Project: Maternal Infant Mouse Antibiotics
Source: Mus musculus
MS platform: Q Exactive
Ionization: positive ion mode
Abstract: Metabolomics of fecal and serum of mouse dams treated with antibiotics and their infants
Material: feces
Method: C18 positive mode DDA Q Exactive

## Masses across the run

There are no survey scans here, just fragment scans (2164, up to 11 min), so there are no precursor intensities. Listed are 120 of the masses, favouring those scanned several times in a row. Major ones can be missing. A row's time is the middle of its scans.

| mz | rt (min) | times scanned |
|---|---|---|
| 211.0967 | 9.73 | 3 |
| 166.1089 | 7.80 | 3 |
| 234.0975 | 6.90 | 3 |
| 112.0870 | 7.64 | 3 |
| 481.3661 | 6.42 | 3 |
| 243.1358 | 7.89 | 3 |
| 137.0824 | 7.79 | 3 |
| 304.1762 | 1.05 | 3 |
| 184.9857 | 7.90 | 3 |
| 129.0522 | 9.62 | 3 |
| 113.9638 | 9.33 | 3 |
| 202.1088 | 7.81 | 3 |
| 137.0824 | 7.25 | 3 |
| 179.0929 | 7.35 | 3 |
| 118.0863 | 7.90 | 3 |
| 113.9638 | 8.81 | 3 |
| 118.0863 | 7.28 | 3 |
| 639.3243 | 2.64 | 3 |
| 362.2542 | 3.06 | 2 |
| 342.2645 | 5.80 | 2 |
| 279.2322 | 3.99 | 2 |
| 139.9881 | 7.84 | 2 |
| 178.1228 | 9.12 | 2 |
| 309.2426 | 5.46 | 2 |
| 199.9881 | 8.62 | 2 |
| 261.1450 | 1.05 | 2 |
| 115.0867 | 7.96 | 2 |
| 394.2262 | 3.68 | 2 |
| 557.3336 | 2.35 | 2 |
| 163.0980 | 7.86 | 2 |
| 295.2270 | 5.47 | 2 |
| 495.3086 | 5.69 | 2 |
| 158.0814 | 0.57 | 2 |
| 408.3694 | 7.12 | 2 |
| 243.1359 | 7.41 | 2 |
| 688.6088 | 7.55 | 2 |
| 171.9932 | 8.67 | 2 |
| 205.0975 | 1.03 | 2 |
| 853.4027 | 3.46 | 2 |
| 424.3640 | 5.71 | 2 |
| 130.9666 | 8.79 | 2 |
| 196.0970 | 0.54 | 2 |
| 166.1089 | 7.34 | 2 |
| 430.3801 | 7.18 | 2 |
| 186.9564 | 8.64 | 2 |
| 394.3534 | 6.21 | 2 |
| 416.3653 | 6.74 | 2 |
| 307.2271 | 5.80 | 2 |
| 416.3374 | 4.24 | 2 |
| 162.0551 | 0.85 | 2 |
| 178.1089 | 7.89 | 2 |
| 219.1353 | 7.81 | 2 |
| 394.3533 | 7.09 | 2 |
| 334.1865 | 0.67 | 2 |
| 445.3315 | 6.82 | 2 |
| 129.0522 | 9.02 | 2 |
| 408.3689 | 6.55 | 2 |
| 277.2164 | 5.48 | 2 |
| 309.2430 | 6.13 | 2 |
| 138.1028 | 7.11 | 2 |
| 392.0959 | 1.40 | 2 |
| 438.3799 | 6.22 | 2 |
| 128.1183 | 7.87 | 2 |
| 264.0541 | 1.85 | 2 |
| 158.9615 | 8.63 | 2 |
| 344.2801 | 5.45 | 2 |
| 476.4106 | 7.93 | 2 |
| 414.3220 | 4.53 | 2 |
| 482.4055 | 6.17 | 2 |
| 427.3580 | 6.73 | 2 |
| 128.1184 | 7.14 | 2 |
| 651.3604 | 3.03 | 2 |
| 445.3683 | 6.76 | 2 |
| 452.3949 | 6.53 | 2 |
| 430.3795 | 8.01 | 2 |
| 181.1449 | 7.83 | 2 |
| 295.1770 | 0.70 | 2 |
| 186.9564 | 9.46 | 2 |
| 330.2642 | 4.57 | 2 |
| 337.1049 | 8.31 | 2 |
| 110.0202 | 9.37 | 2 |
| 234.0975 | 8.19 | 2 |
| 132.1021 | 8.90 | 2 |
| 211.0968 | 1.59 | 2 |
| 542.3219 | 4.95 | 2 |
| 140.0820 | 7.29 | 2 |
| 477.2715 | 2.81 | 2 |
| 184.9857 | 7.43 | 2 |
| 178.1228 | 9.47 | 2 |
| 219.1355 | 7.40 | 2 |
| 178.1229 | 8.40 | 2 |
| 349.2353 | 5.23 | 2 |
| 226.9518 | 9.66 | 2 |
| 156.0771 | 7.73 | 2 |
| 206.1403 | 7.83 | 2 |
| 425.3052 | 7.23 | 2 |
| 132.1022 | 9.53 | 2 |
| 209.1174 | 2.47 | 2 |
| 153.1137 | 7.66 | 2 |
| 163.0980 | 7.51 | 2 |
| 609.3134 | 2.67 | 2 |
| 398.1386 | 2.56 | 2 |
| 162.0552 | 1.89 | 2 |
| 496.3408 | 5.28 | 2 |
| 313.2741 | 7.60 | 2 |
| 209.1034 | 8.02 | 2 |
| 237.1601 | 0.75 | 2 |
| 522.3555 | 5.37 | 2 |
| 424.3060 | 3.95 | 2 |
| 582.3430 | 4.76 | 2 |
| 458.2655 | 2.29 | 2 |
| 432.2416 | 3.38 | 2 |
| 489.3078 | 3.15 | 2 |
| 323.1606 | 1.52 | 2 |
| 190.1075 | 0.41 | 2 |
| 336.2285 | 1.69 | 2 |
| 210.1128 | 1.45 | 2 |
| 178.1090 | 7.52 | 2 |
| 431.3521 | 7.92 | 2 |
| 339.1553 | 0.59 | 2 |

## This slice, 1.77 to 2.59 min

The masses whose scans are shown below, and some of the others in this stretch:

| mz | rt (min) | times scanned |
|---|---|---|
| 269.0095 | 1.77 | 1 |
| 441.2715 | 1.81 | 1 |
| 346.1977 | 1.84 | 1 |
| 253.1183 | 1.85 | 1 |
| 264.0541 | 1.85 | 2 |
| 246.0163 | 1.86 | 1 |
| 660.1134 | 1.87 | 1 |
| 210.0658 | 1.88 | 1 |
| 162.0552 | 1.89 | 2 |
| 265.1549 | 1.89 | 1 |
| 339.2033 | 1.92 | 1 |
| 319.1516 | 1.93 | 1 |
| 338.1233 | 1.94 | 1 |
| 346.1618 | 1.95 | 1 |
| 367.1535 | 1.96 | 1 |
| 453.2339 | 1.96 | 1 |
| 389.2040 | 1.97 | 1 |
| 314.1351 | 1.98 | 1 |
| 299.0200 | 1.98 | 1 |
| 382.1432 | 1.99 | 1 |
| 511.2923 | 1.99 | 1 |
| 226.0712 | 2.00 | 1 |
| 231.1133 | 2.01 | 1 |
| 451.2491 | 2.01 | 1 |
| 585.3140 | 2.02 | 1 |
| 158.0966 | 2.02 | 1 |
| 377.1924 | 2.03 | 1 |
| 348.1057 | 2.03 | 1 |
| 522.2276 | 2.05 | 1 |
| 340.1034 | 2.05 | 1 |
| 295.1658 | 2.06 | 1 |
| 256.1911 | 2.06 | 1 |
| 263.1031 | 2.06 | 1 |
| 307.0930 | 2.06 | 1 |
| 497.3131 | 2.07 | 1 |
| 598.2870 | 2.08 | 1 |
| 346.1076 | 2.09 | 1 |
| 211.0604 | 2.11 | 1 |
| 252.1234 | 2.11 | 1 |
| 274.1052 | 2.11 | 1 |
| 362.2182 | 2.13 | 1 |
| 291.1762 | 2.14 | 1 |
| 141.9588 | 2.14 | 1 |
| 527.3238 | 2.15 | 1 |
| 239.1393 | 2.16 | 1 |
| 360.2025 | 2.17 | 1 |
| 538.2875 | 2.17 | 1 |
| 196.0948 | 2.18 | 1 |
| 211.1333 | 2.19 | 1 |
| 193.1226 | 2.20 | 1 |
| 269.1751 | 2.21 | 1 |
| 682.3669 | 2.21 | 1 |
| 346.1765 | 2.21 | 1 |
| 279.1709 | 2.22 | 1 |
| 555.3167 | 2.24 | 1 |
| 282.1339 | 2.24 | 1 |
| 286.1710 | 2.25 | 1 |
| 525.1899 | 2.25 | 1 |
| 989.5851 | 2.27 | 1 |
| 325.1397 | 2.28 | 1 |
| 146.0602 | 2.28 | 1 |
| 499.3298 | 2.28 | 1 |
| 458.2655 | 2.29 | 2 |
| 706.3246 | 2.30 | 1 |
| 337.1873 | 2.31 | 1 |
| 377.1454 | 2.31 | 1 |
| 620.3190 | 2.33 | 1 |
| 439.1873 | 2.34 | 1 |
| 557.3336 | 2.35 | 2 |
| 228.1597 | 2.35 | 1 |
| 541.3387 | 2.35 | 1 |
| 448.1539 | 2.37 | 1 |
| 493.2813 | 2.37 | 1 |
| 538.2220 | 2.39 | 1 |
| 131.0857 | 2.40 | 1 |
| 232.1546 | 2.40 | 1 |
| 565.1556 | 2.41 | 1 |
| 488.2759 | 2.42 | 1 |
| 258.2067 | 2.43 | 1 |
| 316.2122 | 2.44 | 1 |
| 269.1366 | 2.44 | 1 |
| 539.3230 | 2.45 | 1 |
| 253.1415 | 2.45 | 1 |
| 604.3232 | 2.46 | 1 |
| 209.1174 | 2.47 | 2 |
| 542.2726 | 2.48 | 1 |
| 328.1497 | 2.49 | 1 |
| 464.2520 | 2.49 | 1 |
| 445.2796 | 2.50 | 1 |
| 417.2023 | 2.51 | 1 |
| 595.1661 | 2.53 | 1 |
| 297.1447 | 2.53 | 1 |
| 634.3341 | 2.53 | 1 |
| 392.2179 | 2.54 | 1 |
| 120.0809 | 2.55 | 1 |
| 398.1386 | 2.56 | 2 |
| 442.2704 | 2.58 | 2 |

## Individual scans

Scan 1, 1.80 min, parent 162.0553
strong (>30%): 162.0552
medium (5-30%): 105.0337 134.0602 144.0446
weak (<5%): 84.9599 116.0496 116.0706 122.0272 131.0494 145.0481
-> Composition C9H8NO2+; not identified further. Confidence 1.00.
Assigned peaks: 105.0337: C7H5O+ (C2H3NO lost) | 116.0496: C8H6N+ (CH2O2 lost) | 134.0602: C8H8NO+ (CO lost) | 144.0446: C9H6NO+ (H2O lost) | 162.0552: precursor

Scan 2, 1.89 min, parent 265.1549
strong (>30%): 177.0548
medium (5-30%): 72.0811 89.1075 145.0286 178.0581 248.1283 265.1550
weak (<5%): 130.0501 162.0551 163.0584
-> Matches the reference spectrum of Feruloylputrescine. Formula C14H20N2O3, ion [M+H]+, structure COc1cc(C=CC(=O)NCCCCN)ccc1O. Class: Phenylpropanoids and polyketides / Cinnamic acids and derivatives.
Assigned peaks: 72.0811: C4H10N+ from *CCCCN | 89.1075: C4H13N2+ from *NCCCCN | 145.0286: C9H5O2+ | 177.0548: C10H9O3+ feruloyl acylium | 248.1283: C14H18NO3+ (NH3 lost) | 265.1550: precursor

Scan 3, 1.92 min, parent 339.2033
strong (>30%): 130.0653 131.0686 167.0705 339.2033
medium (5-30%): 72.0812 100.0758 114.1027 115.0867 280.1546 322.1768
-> Ion C16H27N4O4+, likely [M+H]+ of C16H26N4O4; structure open. Confidence 0.89.
Structure candidates for C16H26N4O4 [M+H]+, most likely first: COc1cc(CCC(=O)NCCCCN=C(N)N)cc(OC)c1O (in silico): 12% | none of these: 88%
Assigned peaks: 72.0812: C4H10N+ | 100.0758: C5H10NO+ | 114.1027: C5H12N3+ | 115.0867: C5H11N2O+ | 130.0653: C9H8N+ | 167.0705: C9H11O3+ | 280.1546: C15H22NO4+ (CH5N3 lost) | 322.1768: C16H24N3O4+ (NH3 lost) | 339.2033: precursor

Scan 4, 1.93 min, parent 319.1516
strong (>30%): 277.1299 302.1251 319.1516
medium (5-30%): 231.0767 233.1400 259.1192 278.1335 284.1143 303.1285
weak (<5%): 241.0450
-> Ion formula probably C14H19N6O3+. Confidence 0.77.
Assigned peaks: 231.0767: C12H11N2O3+ (C2H8N4 lost) | 233.1400: C12H17N4O+ (C2H2N2O2 lost) | 259.1192: C13H15N4O2+ (CH4N2O lost) | 277.1299: C13H17N4O3+ (CH2N2 lost) | 284.1143: C14H14N5O2+ (H2O + NH3 lost) | 302.1251: C14H16N5O3+ (NH3 lost) | 319.1516: precursor

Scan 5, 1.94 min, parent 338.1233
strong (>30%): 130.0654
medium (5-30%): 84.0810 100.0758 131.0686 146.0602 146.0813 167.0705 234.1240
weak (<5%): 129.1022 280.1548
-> Ion C16H20NO7+, likely [M+H]+ of C16H19NO7; structure open. Confidence 0.97.
Assigned peaks: 84.0810: C5H10N+ | 100.0758: C5H10NO+ | 130.0654: C9H8N+ | 146.0602: C9H8NO+ | 146.0813: C6H12NO3+ | 167.0705: C9H11O3+

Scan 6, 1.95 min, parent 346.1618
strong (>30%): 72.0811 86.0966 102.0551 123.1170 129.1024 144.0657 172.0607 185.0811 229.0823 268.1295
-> Ion formula probably C14H24N3O7+. Confidence 0.56.
Assigned peaks: 72.0811: C4H10N+ | 86.0966: C5H12N+ | 102.0551: C4H8NO2+ | 123.1170: C9H15+ | 129.1024: C6H13N2O+ | 144.0657: C6H10NO3+ | 172.0607: C7H10NO4+ | 185.0811: C9H13O4+ | 229.0823: C9H13N2O5+ | 268.1295: C12H18N3O4+ (C2H6O3 lost)

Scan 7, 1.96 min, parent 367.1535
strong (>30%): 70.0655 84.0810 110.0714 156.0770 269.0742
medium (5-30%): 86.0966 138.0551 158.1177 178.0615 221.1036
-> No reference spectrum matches. Formula: undetermined. Low-mass fragments fit 158.1177 C8H16NO2+, 156.0770 C6H10N3O2+, 138.0551 C7H8NO2+, 110.0714 C5H8N3+, 86.0966 C5H12N+, 84.0810 C5H10N+, 70.0655 C4H8N+. Often a marker: 110.0714 (histidine immonium), 86.0966 (leucine or isoleucine immonium), 84.0810 (lysine or pipecolate immonium); isomers are possible.

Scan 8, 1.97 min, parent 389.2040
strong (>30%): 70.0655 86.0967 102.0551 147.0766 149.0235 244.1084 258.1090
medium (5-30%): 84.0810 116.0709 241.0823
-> Ion formula probably C16H29N4O7+. Confidence 0.79.
Structure candidates for C16H28N4O7 [M+H]+, most likely first: Ile-Glu-Gln, CCC(C)C(N)C(=O)NC(CCC(=O)O)C(=O)NC(CCC(N)=O)C(=O)O: 8% | Glu-Gln-Leu, CC(C)CC(NC(=O)C(CCC(N)=O)NC(=O)C(N)CCC(=O)O)C(=O)O: 7% | Leu-Glu-Gln, CC(C)CC(N)C(=O)NC(CCC(=O)O)C(=O)NC(CCC(N)=O)C(=O)O: 6% | Gln-Glu-Ile, CCC(C)C(NC(=O)C(CCC(=O)O)NC(=O)C(N)CCC(N)=O)C(=O)O: 5% | Glu-Gln-Ile, CCC(C)C(NC(=O)C(CCC(N)=O)NC(=O)C(N)CCC(=O)O)C(=O)O: 4% | none of these: 70%
Assigned peaks: 70.0655: C4H8N+ | 84.0810: C5H10N+ | 86.0967: C5H12N+ | 102.0551: C4H8NO2+ | 116.0709: C5H10NO2+ | 147.0766: C5H11N2O3+ | 149.0235: C8H5O3+ | 241.0823: C10H13N2O5+ | 244.1084: C13H14N3O2+ | 258.1090: C10H16N3O5+

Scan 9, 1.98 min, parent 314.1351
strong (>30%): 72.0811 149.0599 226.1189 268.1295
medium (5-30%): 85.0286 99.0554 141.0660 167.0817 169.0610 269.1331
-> Ion C13H20N3O6+, likely [M+H]+ of C13H19N3O6; structure open. Confidence 0.77. Likely class: Carboxylic acids and derivatives.
Assigned peaks: 72.0811: C4H10N+ | 85.0286: C4H5O2+ | 99.0554: C4H7N2O+ | 141.0660: C6H9N2O2+ | 149.0599: C9H9O2+ | 167.0817: C8H11N2O2+ | 169.0610: C7H9N2O3+ | 226.1189: C10H16N3O3+ (C3H4O3 lost) | 268.1295: C12H18N3O4+ (CH2O2 lost)

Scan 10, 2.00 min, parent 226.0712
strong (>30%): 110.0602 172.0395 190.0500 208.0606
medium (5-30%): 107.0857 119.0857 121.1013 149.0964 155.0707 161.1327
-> Ion C10H12NO5+, likely [M+H]+ of C10H11NO5; structure open. Confidence 0.98.
Structure candidates for C10H11NO5 [M+H]+, most likely first: O=C(O)CC(O)C(=O)Nc1ccccc1O (in silico): 11% | none of these: 89%
Assigned peaks: 107.0857: C8H11+ | 110.0602: C6H8NO+ | 119.0857: C9H11+ | 155.0707: C8H11O3+ (C2HNO2 lost) | 172.0395: C10H6NO2+ (3 H2O lost) | 190.0500: C10H8NO3+ (2 H2O lost) | 208.0606: C10H10NO4+ (H2O lost)

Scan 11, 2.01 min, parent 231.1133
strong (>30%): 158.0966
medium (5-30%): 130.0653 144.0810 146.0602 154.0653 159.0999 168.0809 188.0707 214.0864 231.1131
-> [M+H]+, C13H14N2O2, CC1NC(C(=O)O)Cc2c1[nH]c1ccccc21, Tetrahydroharman-3-carboxylic acid [level 2]. (Alkaloids and derivatives / Harmala alkaloids).
Assigned peaks: 130.0653: C9H8N+ indolylmethyl (quinolinium) | 144.0810: C10H10N+ (C3H5NO2 lost) | 146.0602: C9H8NO+ (C4H7NO lost) | 154.0653: C11H8N+ (C2H7NO2 lost) | 158.0966: C11H12N+ (C2H3NO2 lost) | 168.0809: C12H10N+ (CH5NO2 lost) | 188.0707: C11H10NO2+ (C2H5N lost) | 214.0864: C13H12NO2+ (NH3 lost) | 231.1131: precursor

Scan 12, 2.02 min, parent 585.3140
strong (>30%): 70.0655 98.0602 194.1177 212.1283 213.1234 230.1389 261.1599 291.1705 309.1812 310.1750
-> Ion C27H45N4O10+, likely [M+H]+ of C27H44N4O10; structure open. Confidence 0.93. Likely class: Carboxylic acids and derivatives.
Structure candidates for C27H44N4O10 [M+H]+, most likely first: CC(C)CC(NCC(=O)C(O)C(O)C(O)CO)C(=O)N1CCCC1C(=O)N1CCCC1C(=O)N1CCCC1C(=O)O (in silico): 12% | CCC(C)C(NCC(=O)C(O)C(O)C(O)CO)C(=O)N1CCCC1C(=O)N1CCCC1C(=O)N1CCCC1C(=O)O (in silico): 5% | none of these: 83%
Assigned peaks: 70.0655: C4H8N+ | 98.0602: C5H8NO+ | 194.1177: C11H16NO2+ | 212.1283: C11H18NO3+ | 213.1234: C10H17N2O3+ | 230.1389: C11H20NO4+ | 261.1599: C15H21N2O2+ | 291.1705: C16H23N2O3+ | 309.1812: C16H25N2O4+

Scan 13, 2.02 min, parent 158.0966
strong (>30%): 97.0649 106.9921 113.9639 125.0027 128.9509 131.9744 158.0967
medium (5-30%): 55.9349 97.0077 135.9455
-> Composition C11H12N+; not identified further. May be an in-source fragment. Much of the strong signal is not assigned to this ion.

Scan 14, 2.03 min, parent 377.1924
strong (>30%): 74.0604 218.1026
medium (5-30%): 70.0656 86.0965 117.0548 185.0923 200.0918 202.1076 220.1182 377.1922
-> Ion C16H29N2O8+, likely [M+H]+ of C16H28N2O8; structure open. Confidence 0.78.
Assigned peaks: 70.0656: C4H8N+ | 74.0604: C3H8NO+ | 86.0965: C5H12N+ | 117.0548: C5H9O3+ | 185.0923: C8H13N2O3+ | 200.0918: C9H14NO4+ | 202.1076: C9H16NO4+ | 218.1026: C9H16NO5+ | 220.1182: C9H18NO5+ | 377.1922: precursor

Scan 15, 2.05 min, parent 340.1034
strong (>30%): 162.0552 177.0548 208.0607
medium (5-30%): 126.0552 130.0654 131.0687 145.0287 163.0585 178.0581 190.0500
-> Ion C15H18NO8+, likely [M+H]+ of C15H17NO8; structure open. Confidence 0.93.
Assigned peaks: 126.0552: C6H8NO2+ | 130.0654: C9H8N+ | 145.0287: C9H5O2+ | 162.0552: C9H8NO2+ | 177.0548: C10H9O3+ | 190.0500: C10H8NO3+ | 208.0607: C10H10NO4+

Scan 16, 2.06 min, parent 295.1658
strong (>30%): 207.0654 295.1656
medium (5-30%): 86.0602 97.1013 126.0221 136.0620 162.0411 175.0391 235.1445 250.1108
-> Ion C15H23N2O4+, likely [M+H]+ of C15H22N2O4; structure open. Confidence 0.92.
Structure candidates for C15H22N2O4 [M+H]+, most likely first: Sinapoylputrescine, COc1cc(C=CC(=O)NCCCCN)cc(OC)c1O: 48% | none of these: 52%
Assigned peaks: 86.0602: C4H8NO+ | 97.1013: C7H13+ | 207.0654: C11H11O4+ (C4H12N2 lost) | 235.1445: C13H19N2O2+ (C2H4O2 lost) | 295.1656: precursor

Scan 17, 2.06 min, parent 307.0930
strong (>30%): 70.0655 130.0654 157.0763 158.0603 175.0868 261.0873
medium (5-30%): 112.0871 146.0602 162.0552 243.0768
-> Ion C14H15N2O6+, likely [M+H]+ of C14H14N2O6; structure open. Confidence 0.74.
Assigned peaks: 70.0655: C4H8N+ | 130.0654: C9H8N+ | 146.0602: C9H8NO+ | 157.0763: C10H9N2+ | 158.0603: C10H8NO+ | 162.0552: C9H8NO2+ | 175.0868: C10H11N2O+ | 243.0768: C13H11N2O3+ (CH2O2 + H2O lost) | 261.0873: C13H13N2O4+ (CH2O2 lost)

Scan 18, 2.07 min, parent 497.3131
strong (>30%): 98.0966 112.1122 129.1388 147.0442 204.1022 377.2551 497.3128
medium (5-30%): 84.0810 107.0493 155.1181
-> Ion C28H41N4O4+, likely [M+H]+ of C28H40N4O4; structure open. Confidence 0.92.
Structure candidates for C28H40N4O4 [M+H]+, most likely first: O=C1CC(c2ccc(O)cc2)NCCCNCCCCN(C(=O)CCc2ccc(O)cc2)CCCN1 (in silico): 20% | none of these: 80%
Assigned peaks: 84.0810: C5H10N+ | 98.0966: C6H12N+ | 107.0493: C7H7O+ | 112.1122: C7H14N+ | 129.1388: C7H17N2+ | 147.0442: C9H7O2+ | 155.1181: C8H15N2O+ | 204.1022: C12H14NO2+ | 377.2551: C20H33N4O3+ | 497.3128: precursor

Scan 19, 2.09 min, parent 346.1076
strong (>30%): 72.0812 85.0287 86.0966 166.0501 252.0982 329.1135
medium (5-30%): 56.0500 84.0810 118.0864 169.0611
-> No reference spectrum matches. Tentative formulas, best first: C13H20N3O6S+ 0.09. Low-mass fragments fit 169.0611 C7H9N2O3+, 118.0864 C5H12NO2+, 86.0966 C5H12N+, 85.0287 C4H5O2+, 84.0810 C5H10N+, 72.0812 C4H10N+, 56.0500 C3H6N+. Often a marker: 86.0966 (leucine or isoleucine immonium), 84.0810 (lysine or pipecolate immonium); isomers are possible.

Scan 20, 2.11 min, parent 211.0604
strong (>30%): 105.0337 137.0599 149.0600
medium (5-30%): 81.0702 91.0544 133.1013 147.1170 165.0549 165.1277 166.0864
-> Ion C10H11O5+, likely [M+H]+ of C10H10O5; structure open. Confidence 0.94.
Assigned peaks: 81.0702: C6H9+ | 91.0544: C7H7+ | 105.0337: C7H5O+ | 137.0599: C8H9O2+ (C2H2O3 lost) | 149.0600: C9H9O2+ (CH2O3 lost) | 165.0549: C9H9O3+ (CH2O2 lost)

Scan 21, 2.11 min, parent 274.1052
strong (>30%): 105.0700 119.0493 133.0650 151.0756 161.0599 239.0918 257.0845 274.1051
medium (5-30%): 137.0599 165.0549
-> Ion C13H17NNaO4+, likely [M+Na]+ of C13H17NO4; structure open. Confidence 0.91. Likely class: Carboxylic acids and derivatives. Another ion of the same compound would help confirm this.
Assigned peaks: 105.0700: C8H9+ | 119.0493: C8H7O+ | 133.0650: C9H9O+ | 137.0599: C8H9O2+ | 151.0756: C9H11O2+ | 161.0599: C10H9O2+ | 165.0549: C9H9O3+ | 274.1051: precursor

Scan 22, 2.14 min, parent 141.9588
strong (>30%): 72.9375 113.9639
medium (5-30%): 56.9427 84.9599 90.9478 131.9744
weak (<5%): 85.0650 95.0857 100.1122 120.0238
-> Likely inorganic or metal-containing ion. Confidence 0.80.

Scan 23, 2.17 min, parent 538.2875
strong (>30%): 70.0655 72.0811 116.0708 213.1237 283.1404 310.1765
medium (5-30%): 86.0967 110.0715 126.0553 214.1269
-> Ion C25H40N5O8+, likely [M+H]+ of C25H39N5O8; structure open. Confidence 0.76.
Assigned peaks: 70.0655: C4H8N+ | 72.0811: C4H10N+ | 86.0967: C5H12N+ | 110.0715: C5H8N3+ | 116.0708: C5H10NO2+ | 126.0553: C6H8NO2+ | 213.1237: C10H17N2O3+ | 283.1404: C12H19N4O4+ | 310.1765: C15H24N3O4+

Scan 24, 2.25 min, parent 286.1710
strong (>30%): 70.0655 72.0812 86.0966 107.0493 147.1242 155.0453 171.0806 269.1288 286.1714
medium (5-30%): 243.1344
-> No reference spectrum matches. Formula: undetermined. Low-mass fragments fit 147.1242 C5H15N4O+, 86.0966 C5H12N+, 72.0812 C4H10N+, 70.0655 C4H8N+. Often a marker: 86.0966 (leucine or isoleucine immonium), 70.0655 (proline immonium); isomers are possible.

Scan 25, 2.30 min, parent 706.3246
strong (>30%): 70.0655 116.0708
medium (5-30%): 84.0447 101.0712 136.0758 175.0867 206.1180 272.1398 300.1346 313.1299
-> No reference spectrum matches. Tentative formulas, best first: C40H44N5O7+ 0.10. Low-mass fragments fit 136.0758 C8H10NO+, 116.0708 C5H10NO2+, 101.0712 C4H9N2O+, 84.0447 C4H6NO+, 70.0655 C4H8N+. Often a marker: 70.0655 (proline immonium); isomers are possible.

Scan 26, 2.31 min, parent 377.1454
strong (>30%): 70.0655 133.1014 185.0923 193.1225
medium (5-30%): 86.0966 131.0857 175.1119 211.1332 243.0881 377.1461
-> Tentatively Riboflavin, Cc1cc2nc3c(=O)[nH]c(=O)nc-3n(CC(O)C(O)C(O)CO)c2cc1C (C17H20N4O6, [M+H]+). Confidence 0.51. Likely class: Pteridines and derivatives.
Structure candidates for C17H20N4O6 [M+H]+, most likely first: Riboflavin, Cc1cc2nc3c(=O)[nH]c(=O)nc-3n(CC(O)C(O)C(O)CO)c2cc1C: 51% | Cc1cc2nc3[nH]c(=O)n(CC(O)C(O)C(O)CO)c(=O)c3nc2cc1C: 11% | Cc1cccc2c1nc1c(=O)n(C)c(=O)nc-1n2CC(O)C(O)C(O)CO: 7% | Cc1cc2nc(-c3nnco3)c(=O)n(CC(O)C(O)C(O)CO)c2cc1C: 6% | Cc1ccc2c(nc3c(=O)[nH]c(=O)nc-3n2CC(O)C(O)C(O)CO)c1C: 5% | none of these: 20%
Assigned peaks: 70.0655: C4H8N+ | 86.0966: C5H12N+ | 131.0857: C10H11+ | 133.1014: C10H13+ | 175.1119: C12H15O+ | 185.0923: C8H13N2O3+ | 193.1225: C12H17O2+ | 243.0881: C12H11N4O2+ | 377.1461: precursor

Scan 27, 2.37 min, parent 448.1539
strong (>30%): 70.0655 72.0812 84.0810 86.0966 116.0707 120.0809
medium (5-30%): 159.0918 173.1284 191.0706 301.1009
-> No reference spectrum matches. Tentative formulas, best first: C21H26N3O6S+ 0.85. If right, neutral C21H25N3O6S, [M+H]+. Under C21H26N3O6S+: assigned ions: 301.1009 C16H17N2O2S+, 191.0706 C11H11O3+, 173.1284 C8H17N2O2+, 159.0918 C10H11N2+, 120.0809 C8H10N+, 116.0707 C5H10NO2+, 86.0966 C5H12N+, 84.0810 C5H10N+, 72.0812 C4H10N+, 70.0655 C4H8N+.

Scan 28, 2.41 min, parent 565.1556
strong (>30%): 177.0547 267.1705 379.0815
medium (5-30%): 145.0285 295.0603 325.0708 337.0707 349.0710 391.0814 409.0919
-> Ion C26H29O14+, likely [M+H]+ of C26H28O14; structure open. Confidence 0.84.
Structure candidates for C26H28O14 [M+H]+, most likely first: Schaftoside, O=c1cc(-c2ccc(O)cc2)oc2c(C3OCC(O)C(O)C3O)c(O)c(C3OC(CO)C(O)C(O)C3O)c(O)c12: 28% | Isoschaftoside, O=c1cc(-c2ccc(O)cc2)oc2c(C3OC(CO)C(O)C(O)C3O)c(O)c(C3OCC(O)C(O)C3O)c(O)c12: 13% | none of these: 59%
Assigned peaks: 145.0285: C9H5O2+ | 177.0547: C10H9O3+ | 295.0603: C17H11O5+ | 325.0708: C18H13O6+ | 337.0707: C19H13O6+

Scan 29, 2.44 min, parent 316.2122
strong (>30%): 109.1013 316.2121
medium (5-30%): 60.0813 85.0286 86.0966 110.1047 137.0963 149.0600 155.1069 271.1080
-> Tentatively the lipid CAR 9:1;O (C16H29NO5, [M+H]+). Confidence 0.59.
Assigned peaks: 60.0813: C3H10N+ | 85.0286: C4H5O2+ | 86.0966: C5H12N+ | 109.1013: C8H13+ | 137.0963: C9H13O+ | 149.0600: C9H9O2+ | 155.1069: C9H15O2+ | 316.2121: precursor

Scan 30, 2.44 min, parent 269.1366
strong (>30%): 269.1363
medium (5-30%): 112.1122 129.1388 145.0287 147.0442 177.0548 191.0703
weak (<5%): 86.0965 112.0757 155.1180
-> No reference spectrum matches. Formula: undetermined. Low-mass fragments fit 129.1388 C7H17N2+, 112.1122 C7H14N+, 112.0757 C6H10NO+, 86.0965 C5H12N+. Often a marker: 86.0965 (leucine or isoleucine immonium); isomers are possible.

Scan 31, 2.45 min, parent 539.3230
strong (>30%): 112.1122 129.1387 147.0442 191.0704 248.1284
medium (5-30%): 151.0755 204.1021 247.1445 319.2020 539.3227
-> Ion C30H43N4O5+, likely [M+H]+ of C30H42N4O5; structure open. Confidence 0.81.
Structure candidates for C30H42N4O5 [M+H]+, most likely first: COc1ccc(C=CC(=O)N2CCCCNCCCNC(c3ccc(O)cc3)CC(=O)NCCC2)cc1OC (in silico): 11% | none of these: 89%
Assigned peaks: 112.1122: C7H14N+ | 129.1387: C7H17N2+ | 147.0442: C9H7O2+ | 151.0755: C9H11O2+ | 191.0704: C11H11O3+ | 204.1021: C12H14NO2+ | 247.1445: C14H19N2O2+ | 248.1284: C14H18NO3+ | 319.2020: C18H27N2O3+ | 539.3227: precursor

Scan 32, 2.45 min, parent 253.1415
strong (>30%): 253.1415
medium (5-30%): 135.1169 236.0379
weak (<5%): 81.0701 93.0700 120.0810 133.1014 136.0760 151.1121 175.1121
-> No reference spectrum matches. Formula: undetermined. Low-mass fragments fit 120.0810 C8H10N+, 81.0701 C6H9+. Often a marker: 120.0810 (phenylalanine immonium); isomers are possible.

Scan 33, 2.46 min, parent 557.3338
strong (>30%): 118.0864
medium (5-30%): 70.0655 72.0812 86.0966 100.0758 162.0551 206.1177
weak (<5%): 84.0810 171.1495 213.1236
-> Ion formula probably C30H45N4O6+. Another ion of the same compound would help confirm this. Confidence 0.80.
Assigned peaks: 70.0655: C4H8N+ | 72.0812: C4H10N+ | 86.0966: C5H12N+ | 100.0758: C5H10NO+ | 118.0864: C5H12NO2+ | 162.0551: C9H8NO2+ | 171.1495: C9H19N2O+ | 206.1177: C12H16NO2+

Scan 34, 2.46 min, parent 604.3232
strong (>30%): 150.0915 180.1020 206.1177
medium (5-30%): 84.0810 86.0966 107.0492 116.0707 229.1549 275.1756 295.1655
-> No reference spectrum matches. Tentative formulas, best first: C31H46N3O9+ 0.42. Low-mass fragments fit 150.0915 C9H12NO+, 116.0707 C5H10NO2+, 107.0492 C7H7O+, 86.0966 C5H12N+, 84.0810 C5H10N+. Often a marker: 86.0966 (leucine or isoleucine immonium), 84.0810 (lysine or pipecolate immonium); isomers are possible.

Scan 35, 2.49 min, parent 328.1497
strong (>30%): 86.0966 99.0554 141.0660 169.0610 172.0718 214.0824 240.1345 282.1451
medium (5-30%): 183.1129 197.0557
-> Ion C14H22N3O6+, likely [M+H]+ of C14H21N3O6; structure open. Confidence 0.79.
Assigned peaks: 86.0966: C5H12N+ | 99.0554: C4H7N2O+ | 141.0660: C6H9N2O2+ | 169.0610: C7H9N2O3+ | 172.0718: C6H10N3O3+ | 183.1129: C9H15N2O2+ | 197.0557: C8H9N2O4+ | 214.0824: C8H12N3O4+ | 240.1345: C11H18N3O3+ (C3H4O3 lost) | 282.1451: C13H20N3O4+ (CH2O2 lost)

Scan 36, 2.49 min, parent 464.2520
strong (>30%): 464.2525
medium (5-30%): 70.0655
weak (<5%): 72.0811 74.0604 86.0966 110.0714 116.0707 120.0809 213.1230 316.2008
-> Ion formula probably C25H35N3NaO4+. Another ion of the same compound would help confirm this. Confidence 0.57.
Assigned peaks: 70.0655: C4H8N+ | 72.0811: C4H10N+ | 74.0604: C3H8NO+ | 86.0966: C5H12N+ | 110.0714: C5H8N3+ | 116.0707: C5H10NO2+ | 120.0809: C8H10N+ | 213.1230: C10H17N2O3+ | 316.2008: C16H27N3NaO2+ | 464.2525: precursor

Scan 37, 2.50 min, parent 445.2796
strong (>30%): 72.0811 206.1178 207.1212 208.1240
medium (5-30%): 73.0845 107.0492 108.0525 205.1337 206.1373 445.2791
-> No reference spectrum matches. Formula: undetermined. Low-mass fragments fit 107.0492 C7H7O+, 72.0811 C4H10N+.

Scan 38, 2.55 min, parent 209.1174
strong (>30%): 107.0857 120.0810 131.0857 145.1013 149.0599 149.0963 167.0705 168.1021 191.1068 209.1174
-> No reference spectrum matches. Formula: undetermined. Precursor loses H2O to 191.1068, C3H6 to 167.0705, C2H4O2 to 149.0963, CH2O2 + H2O to 145.1013. Low-mass fragments fit 168.1021 C9H14NO2+, 149.0963 C10H13O+, 145.1013 C11H13+, 131.0857 C10H11+, 107.0857 C8H11+.

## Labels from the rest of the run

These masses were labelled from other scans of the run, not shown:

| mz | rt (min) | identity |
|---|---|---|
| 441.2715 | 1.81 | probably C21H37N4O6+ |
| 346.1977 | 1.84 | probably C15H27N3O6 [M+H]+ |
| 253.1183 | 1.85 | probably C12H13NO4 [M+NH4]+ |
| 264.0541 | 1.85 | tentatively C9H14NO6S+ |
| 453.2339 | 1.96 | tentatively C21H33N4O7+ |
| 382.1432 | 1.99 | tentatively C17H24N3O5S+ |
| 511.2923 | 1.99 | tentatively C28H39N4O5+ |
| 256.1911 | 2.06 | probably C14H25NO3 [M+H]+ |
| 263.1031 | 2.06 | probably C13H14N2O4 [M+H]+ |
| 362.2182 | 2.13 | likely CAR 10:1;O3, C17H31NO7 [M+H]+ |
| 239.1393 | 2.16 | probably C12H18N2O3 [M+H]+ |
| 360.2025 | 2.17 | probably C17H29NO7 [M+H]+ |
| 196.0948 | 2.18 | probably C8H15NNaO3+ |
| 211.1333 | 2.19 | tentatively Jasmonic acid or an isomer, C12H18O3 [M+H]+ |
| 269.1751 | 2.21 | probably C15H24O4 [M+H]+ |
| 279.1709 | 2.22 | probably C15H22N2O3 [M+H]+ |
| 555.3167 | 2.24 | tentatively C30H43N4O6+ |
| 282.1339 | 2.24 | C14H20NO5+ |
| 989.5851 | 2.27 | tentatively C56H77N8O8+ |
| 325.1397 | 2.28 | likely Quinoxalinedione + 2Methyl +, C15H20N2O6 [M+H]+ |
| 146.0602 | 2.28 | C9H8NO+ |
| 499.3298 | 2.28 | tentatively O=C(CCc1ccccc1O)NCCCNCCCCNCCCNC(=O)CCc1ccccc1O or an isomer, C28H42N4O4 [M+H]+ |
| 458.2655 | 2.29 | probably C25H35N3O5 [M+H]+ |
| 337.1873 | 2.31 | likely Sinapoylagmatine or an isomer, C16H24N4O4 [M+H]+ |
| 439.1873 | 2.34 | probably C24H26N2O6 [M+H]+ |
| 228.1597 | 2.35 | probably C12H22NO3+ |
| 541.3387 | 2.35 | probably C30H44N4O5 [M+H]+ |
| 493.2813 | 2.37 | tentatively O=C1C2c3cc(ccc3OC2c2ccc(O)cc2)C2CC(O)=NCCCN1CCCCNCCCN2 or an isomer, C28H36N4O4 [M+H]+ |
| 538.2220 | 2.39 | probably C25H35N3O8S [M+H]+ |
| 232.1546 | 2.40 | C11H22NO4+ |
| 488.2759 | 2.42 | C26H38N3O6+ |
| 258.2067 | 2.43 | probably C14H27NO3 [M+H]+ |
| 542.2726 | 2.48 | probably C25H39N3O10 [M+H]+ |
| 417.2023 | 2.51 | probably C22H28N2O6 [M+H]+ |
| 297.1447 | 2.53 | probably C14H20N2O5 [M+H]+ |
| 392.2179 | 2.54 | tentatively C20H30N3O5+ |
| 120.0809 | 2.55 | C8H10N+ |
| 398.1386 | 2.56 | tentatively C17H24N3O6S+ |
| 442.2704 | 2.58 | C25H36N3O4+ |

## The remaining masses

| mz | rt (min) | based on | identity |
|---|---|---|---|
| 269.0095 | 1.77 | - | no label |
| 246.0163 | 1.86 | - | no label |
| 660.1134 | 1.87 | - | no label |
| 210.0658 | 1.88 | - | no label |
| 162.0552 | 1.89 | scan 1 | C9H8NO2+ |
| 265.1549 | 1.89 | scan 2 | putatively Feruloylputrescine, C14H20N2O3 [M+H]+ |
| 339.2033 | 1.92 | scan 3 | probably C16H26N4O4 [M+H]+ |
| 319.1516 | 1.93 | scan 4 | tentatively C14H19N6O3+ |
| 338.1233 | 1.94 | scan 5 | probably C16H19NO7 [M+H]+ |
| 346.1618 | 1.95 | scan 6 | tentatively C14H24N3O7+ |
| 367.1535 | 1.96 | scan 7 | no label |
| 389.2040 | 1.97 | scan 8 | tentatively C16H29N4O7+ |
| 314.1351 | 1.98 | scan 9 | probably C13H19N3O6 [M+H]+ |
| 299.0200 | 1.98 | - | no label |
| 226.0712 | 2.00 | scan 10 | probably C10H11NO5 [M+H]+ |
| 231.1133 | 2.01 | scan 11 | putatively Tetrahydroharman-3-carboxylic acid, C13H14N2O2 [M+H]+ |
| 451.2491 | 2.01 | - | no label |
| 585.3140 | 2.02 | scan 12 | probably C27H44N4O10 [M+H]+ |
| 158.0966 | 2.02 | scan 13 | probably C11H12N+ (the spectrum may be mixed) |
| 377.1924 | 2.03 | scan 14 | probably C16H28N2O8 [M+H]+ |
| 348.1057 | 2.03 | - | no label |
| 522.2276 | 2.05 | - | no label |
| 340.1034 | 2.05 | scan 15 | probably C15H17NO8 [M+H]+ |
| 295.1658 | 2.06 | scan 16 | probably C15H22N2O4 [M+H]+ |
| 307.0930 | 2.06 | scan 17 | probably C14H14N2O6 [M+H]+ |
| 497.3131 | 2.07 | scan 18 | probably C28H40N4O4 [M+H]+ |
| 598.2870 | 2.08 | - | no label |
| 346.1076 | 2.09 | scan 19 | no label |
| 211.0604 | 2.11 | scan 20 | probably C10H10O5 [M+H]+ |
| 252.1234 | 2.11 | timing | probably [M+H]+ of the molecule that gives 274.1052 (C13H17NO4) |
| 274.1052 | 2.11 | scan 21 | probably C13H17NO4 [M+Na]+ |
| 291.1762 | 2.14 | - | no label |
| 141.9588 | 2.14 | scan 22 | probably an inorganic or metal-containing ion |
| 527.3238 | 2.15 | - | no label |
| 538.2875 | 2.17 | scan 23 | probably C25H39N5O8 [M+H]+ |
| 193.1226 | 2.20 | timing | probably [M+H-H2O]+ of the molecule that gives 211.1333 (tentatively Jasmonic acid or an isomer) |
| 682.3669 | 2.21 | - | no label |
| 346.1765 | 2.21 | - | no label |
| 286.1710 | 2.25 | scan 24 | no label |
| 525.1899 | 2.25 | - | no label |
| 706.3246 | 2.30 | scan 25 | no label |
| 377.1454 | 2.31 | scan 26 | tentatively Riboflavin, C17H20N4O6 [M+H]+ |
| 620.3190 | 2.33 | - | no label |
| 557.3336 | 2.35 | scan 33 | tentatively C30H45N4O6+ |
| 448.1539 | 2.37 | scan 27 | no label |
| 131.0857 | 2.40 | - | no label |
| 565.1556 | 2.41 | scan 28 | probably C26H28O14 [M+H]+ |
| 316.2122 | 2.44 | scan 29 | tentatively CAR 9:1;O, C16H29NO5 [M+H]+ |
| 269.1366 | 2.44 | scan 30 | no label |
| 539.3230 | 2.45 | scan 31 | probably C30H42N4O5 [M+H]+ |
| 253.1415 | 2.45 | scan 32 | no label |
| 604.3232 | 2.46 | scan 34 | no label |
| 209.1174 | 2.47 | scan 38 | no label |
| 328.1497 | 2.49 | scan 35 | probably C14H21N3O6 [M+H]+ |
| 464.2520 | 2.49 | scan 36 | tentatively C25H35N3NaO4+ |
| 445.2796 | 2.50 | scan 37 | no label |
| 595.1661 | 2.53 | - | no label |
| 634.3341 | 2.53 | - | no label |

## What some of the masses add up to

- At 2.11 min, 2 masses probably come from one molecule, C13H17NO4: 274.1052 [M+Na]+ and 252.1234 [M+H]+.
- At 2.19 min, 2 masses probably come from one molecule, tentatively Jasmonic acid or an isomer (C12H18O3): 211.1333 [M+H]+ and 193.1226 [M+H-H2O]+.